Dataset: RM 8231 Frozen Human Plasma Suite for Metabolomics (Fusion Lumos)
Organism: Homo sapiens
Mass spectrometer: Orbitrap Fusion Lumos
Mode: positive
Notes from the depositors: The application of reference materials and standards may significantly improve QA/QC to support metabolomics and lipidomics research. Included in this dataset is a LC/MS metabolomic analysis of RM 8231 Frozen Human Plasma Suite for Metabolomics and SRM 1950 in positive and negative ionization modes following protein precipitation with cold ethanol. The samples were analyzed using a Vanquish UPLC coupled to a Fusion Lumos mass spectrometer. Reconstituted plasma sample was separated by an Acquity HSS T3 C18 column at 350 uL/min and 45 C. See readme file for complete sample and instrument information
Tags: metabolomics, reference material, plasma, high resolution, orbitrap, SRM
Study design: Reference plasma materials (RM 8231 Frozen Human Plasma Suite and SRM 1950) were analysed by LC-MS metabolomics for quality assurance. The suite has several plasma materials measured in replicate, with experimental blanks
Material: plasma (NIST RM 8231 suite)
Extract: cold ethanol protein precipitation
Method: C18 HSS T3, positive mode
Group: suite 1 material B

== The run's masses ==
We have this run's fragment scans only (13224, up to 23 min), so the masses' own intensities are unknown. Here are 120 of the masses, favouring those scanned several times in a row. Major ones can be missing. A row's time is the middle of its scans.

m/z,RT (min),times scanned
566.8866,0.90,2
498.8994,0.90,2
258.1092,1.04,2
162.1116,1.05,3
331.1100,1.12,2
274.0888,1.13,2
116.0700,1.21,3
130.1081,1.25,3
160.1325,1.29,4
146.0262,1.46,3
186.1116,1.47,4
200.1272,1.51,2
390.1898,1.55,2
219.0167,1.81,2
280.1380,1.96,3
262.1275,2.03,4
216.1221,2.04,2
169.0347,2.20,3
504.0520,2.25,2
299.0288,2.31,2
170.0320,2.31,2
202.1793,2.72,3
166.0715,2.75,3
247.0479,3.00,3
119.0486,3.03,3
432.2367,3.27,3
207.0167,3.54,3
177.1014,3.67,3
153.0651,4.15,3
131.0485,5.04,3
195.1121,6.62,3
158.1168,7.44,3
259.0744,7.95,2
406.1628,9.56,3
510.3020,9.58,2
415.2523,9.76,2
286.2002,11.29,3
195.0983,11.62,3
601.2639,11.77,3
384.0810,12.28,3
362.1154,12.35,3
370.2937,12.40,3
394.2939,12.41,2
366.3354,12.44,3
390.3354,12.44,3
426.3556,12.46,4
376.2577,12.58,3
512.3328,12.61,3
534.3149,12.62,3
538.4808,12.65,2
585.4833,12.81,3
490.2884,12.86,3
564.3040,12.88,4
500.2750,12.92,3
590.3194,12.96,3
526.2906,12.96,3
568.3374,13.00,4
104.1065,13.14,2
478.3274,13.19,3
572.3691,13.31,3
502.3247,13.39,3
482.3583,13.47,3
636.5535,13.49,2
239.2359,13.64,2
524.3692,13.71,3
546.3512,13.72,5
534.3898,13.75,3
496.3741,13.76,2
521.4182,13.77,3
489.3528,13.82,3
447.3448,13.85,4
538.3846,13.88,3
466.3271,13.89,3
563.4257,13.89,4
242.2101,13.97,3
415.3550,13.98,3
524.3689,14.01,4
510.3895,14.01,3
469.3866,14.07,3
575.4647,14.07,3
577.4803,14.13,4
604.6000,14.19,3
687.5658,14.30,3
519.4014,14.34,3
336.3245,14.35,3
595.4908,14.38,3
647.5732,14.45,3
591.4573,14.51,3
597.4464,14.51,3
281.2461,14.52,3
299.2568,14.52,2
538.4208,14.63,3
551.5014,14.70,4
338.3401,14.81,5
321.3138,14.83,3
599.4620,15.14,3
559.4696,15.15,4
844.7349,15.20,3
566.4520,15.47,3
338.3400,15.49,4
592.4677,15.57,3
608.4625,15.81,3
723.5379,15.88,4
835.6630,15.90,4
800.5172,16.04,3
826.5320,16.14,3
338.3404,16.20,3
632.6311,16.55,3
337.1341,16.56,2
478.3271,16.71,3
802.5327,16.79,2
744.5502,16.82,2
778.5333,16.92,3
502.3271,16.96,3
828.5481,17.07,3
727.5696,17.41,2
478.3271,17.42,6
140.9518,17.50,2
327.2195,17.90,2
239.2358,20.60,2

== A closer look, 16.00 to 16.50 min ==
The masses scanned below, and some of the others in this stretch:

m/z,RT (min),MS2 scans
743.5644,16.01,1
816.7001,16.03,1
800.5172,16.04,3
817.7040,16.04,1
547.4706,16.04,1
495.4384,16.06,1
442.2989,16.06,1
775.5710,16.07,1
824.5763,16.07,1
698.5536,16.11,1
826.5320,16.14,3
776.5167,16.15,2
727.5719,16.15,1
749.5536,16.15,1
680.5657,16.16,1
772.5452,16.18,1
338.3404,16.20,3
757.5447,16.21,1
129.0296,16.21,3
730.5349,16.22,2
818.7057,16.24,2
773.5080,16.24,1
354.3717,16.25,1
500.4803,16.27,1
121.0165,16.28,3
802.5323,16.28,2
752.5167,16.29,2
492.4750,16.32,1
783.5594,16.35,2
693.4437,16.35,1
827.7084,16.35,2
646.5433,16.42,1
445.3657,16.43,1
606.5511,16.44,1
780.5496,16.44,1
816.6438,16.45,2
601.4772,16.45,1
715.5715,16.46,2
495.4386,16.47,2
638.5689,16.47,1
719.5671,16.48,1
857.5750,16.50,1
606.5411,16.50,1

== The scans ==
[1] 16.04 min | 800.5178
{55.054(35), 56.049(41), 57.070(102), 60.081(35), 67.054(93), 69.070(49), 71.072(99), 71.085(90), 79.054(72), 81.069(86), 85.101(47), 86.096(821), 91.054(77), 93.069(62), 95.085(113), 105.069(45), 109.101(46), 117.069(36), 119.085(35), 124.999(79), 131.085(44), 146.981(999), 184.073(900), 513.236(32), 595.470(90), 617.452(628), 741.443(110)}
Composition C44H76NNaO8P+; not identified further.
Peaks: 56.049 = C3H6N+; 57.070 = C4H9+; 67.054 = C5H7+; 69.070 = C5H9+; 71.085 = C5H11+; 79.054 = C6H7+; 81.069 = C6H9+; 85.101 = C6H13+; 86.096 = C5H12N+; 91.054 = C7H7+; 93.069 = C7H9+; 95.085 = C7H11+; 105.069 = C8H9+; 109.101 = C8H13+; 131.085 = C10H11+; 146.981 = C2H5NaO4P+; 617.452 = C41H61O4+; 741.443 = C41H67NaO8P+ loss of C3H9N

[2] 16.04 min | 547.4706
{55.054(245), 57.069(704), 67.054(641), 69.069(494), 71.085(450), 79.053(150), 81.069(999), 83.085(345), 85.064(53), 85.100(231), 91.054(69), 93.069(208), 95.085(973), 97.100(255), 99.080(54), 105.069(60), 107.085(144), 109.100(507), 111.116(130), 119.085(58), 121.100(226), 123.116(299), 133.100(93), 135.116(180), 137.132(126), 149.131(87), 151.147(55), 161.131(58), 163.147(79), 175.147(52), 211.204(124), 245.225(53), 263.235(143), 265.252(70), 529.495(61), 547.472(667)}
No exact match. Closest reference: DG 34:1 ([M+H-H2O]+ 577.5190), shifted by -30.0470 (-C2H6). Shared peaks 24, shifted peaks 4. That gives C35H63O4+. The link is tentative.
Peaks: 55.054 = C4H7+; 57.069 = C4H9+; 67.054 = C5H7+; 69.069 = C5H9+; 71.085 = C5H11+; 79.053 = C6H7+; 81.069 = C6H9+; 83.085 = C6H11+; 85.064 = C5H9O+; 85.100 = C6H13+; 91.054 = C7H7+; 93.069 = C7H9+; 95.085 = C7H11+; 97.100 = C7H13+; 99.080 = C6H11O+; 105.069 = C8H9+; 107.085 = C8H11+; 109.100 = C8H13+; 111.116 = C8H15+; 119.085 = C9H11+; 121.100 = C9H13+; 123.116 = C9H15+; 133.100 = C10H13+; 135.116 = C10H15+; 137.132 = C10H17+; 149.131 = C11H17+; 151.147 = C11H19+; 163.147 = C12H19+; 547.472 = precursor

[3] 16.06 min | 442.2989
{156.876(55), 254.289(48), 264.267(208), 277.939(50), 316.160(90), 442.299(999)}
Best ion formula, uncertain: C26H42NaO4+. What was isolated is the M+1 isotope of that ion.

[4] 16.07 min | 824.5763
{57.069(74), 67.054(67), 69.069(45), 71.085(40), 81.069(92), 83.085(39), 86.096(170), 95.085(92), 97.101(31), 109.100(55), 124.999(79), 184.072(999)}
Likely the lipid PC 38:5;O (C46H82NO9P, [M+H]+).
Peaks: 57.069 = C4H9+; 67.054 = C5H7+; 69.069 = C5H9+; 71.085 = C5H11+; 81.069 = C6H9+; 86.096 = C5H12N+; 95.085 = C7H11+; 109.100 = C8H13+; 124.999 = C2H6O4P+; 184.072 = C5H15NO4P+

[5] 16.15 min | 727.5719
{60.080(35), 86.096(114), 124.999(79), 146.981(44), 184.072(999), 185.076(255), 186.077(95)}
Ion C41H80N2O6P+, likely [M+H]+ of C41H79N2O6P; structure open.
Peaks: 86.096 = C5H12N+; 124.999 = C2H6O4P+; 184.072 = C5H15NO4P+

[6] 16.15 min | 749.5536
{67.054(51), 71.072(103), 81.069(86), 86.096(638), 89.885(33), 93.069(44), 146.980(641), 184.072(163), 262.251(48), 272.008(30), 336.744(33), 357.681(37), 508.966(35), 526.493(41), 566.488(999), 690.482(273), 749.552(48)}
Appears at about the same time as scan 5, and together they fit one molecule, C41H79N2O6P, as [M+H]+ there and [M+Na]+ here. That would make the ion C41H79N2NaO6P+.
Peaks: 67.054 = C5H7+; 81.069 = C6H9+; 86.096 = C5H12N+; 93.069 = C7H9+; 146.980 = C2H5NaO4P+; 262.251 = C18H32N+; 749.552 = precursor

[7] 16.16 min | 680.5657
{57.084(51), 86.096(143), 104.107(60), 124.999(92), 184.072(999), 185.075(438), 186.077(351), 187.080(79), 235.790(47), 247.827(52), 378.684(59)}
Fragments with one fitting formula: 104.107 C5H14NO+, 86.096 C5H12N+. No confident formula. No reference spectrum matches.

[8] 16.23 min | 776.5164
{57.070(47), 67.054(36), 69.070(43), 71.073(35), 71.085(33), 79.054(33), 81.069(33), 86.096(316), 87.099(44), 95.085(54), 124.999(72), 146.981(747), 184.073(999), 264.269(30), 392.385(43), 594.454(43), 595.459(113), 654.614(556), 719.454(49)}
Composition C42H76NNaO8P+; not identified further. Class: Glycerophospholipids.
Peaks: 57.070 = C4H9+; 69.070 = C5H9+; 86.096 = C5H12N+; 95.085 = C7H11+; 146.981 = C2H5NaO4P+; 392.385 = C26H50NO+

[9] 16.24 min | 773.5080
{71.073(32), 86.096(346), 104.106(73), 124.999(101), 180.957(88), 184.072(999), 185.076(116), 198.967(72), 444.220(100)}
Fragments with one fitting formula: 104.106 C5H14NO+, 86.096 C5H12N+. No confident formula. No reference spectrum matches.

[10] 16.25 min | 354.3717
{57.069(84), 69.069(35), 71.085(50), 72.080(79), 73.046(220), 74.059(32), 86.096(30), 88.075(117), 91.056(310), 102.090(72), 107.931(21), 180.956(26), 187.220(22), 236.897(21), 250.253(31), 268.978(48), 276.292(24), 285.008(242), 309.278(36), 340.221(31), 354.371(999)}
Fragments with one fitting formula: 102.090 C5H12NO+, 88.075 C4H10NO+, 86.096 C5H12N+, 74.059 C3H8NO+, 72.080 C4H10N+, 71.085 C5H11+, 69.069 C5H9+, 57.069 C4H9+. No confident formula. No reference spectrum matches.

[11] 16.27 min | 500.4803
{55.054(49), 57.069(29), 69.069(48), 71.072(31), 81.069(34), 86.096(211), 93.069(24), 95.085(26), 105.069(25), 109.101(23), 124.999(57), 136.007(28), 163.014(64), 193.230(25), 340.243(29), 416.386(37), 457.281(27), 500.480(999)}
Best ion formula, uncertain: C34H62NO+.
Peaks: 55.054 = C4H7+; 57.069 = C4H9+; 69.069 = C5H9+; 81.069 = C6H9+; 86.096 = C5H12N+; 93.069 = C7H9+; 95.085 = C7H11+; 105.069 = C8H9+; 109.101 = C8H13+; 416.386 = C28H50NO+ loss of C6H12; 500.480 = precursor

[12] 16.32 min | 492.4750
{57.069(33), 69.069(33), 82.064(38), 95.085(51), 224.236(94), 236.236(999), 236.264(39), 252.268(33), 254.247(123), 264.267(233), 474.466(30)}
Lipid Cer 32:1;O2 (C32H63NO3, [M+H-H2O]+); chains and positions are not fixed.
Peaks: 95.085 = C7H11+; 224.236 = C15H30N+; 236.236 = C16H30N+; 264.267 = C18H34N+

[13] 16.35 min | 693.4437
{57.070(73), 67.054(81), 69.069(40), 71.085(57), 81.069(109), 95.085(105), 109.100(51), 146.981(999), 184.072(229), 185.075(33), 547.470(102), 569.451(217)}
Fragments with one fitting formula: 109.100 C8H13+, 95.085 C7H11+, 81.069 C6H9+, 71.085 C5H11+, 67.054 C5H7+, 57.070 C4H9+. No confident formula. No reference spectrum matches.

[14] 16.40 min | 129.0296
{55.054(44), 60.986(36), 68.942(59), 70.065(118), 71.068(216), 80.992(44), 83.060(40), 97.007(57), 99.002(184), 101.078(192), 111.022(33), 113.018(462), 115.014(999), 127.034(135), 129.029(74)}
Reads as magnesium adduct ion (MgC6H5N2+).

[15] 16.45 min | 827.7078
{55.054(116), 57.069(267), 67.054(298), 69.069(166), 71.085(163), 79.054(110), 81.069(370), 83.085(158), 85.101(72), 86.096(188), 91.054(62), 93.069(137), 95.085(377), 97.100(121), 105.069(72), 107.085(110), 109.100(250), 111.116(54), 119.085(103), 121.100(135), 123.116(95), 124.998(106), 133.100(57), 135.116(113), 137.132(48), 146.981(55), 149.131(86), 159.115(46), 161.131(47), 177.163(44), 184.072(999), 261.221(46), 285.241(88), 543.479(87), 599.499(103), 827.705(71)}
Fragments with one fitting formula: 149.131 C11H17+, 135.116 C10H15+, 133.100 C10H13+, 123.116 C9H15+, 121.100 C9H13+, 119.085 C9H11+, 111.116 C8H15+, 109.100 C8H13+, 107.085 C8H11+, 105.069 C8H9+, 97.100 C7H13+, 95.085 C7H11+, 93.069 C7H9+, 91.054 C7H7+, 86.096 C5H12N+, 85.101 C6H13+, 83.085 C6H11+, 81.069 C6H9+, 79.054 C6H7+, 71.085 C5H11+, 69.069 C5H9+, 67.054 C5H7+, 57.069 C4H9+, 55.054 C4H7+. No confident formula. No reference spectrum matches.

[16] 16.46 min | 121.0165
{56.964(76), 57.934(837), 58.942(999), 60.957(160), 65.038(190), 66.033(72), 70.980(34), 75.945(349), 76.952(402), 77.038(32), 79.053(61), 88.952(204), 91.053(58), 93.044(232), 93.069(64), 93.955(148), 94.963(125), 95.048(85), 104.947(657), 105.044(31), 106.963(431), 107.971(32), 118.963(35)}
Reads as inorganic or metal-containing ion.

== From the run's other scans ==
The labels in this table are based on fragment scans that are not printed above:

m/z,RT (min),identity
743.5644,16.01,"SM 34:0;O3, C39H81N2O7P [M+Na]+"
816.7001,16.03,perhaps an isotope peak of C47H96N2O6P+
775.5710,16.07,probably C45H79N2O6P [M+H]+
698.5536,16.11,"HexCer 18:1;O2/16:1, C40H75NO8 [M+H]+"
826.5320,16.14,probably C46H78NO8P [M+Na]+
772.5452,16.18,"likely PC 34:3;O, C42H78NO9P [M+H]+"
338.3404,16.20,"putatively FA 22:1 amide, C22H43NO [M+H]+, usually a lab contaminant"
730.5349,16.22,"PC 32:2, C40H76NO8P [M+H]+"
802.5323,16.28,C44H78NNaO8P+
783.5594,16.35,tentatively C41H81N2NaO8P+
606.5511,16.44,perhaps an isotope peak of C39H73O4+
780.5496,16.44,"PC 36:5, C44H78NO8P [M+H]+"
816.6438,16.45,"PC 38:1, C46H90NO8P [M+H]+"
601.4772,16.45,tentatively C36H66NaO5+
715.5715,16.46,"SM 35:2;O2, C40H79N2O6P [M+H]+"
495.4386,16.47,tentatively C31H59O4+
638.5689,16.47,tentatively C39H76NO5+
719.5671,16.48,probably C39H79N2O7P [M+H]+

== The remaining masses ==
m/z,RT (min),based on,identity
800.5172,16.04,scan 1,C44H76NNaO8P+
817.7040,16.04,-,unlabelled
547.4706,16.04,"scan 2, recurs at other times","C35H63O4+ (perhaps background, or a peak's tail)"
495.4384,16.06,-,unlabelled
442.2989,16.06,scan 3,perhaps an isotope peak of C26H42NaO4+
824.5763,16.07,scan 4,"likely PC 38:5;O, C46H82NO9P [M+H]+"
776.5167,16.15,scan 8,C42H76NNaO8P+
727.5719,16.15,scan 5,probably C41H79N2O6P [M+H]+
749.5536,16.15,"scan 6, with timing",probably [M+Na]+ of the molecule that gives 727.5719 (C41H79N2O6P)
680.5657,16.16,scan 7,unlabelled
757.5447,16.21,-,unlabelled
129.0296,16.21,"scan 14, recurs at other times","probably a magnesium adduct ion (perhaps background, or a peak's tail)"
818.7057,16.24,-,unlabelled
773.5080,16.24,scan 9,unlabelled
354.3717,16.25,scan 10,unlabelled
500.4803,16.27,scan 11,tentatively C34H62NO+
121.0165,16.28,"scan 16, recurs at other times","probably an inorganic or metal-containing ion (perhaps background, or a peak's tail)"
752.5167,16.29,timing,probably [M+Na]+ of the molecule that gives 730.5349 (PC 32:2)
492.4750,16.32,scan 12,"Cer 32:1;O2, C32H63NO3 [M+H-H2O]+"
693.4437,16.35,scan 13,unlabelled
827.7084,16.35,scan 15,unlabelled
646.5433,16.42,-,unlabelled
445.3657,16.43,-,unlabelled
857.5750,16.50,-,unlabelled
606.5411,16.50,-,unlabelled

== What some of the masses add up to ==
- At 16.15 min, 2 masses probably come from one molecule, C41H79N2O6P: 727.5719 [M+H]+ and 749.5536 [M+Na]+.
- At 16.22 min, 2 masses probably come from one molecule, PC 32:2 (C40H76NO8P): 730.5349 [M+H]+ and 752.5167 [M+Na]+.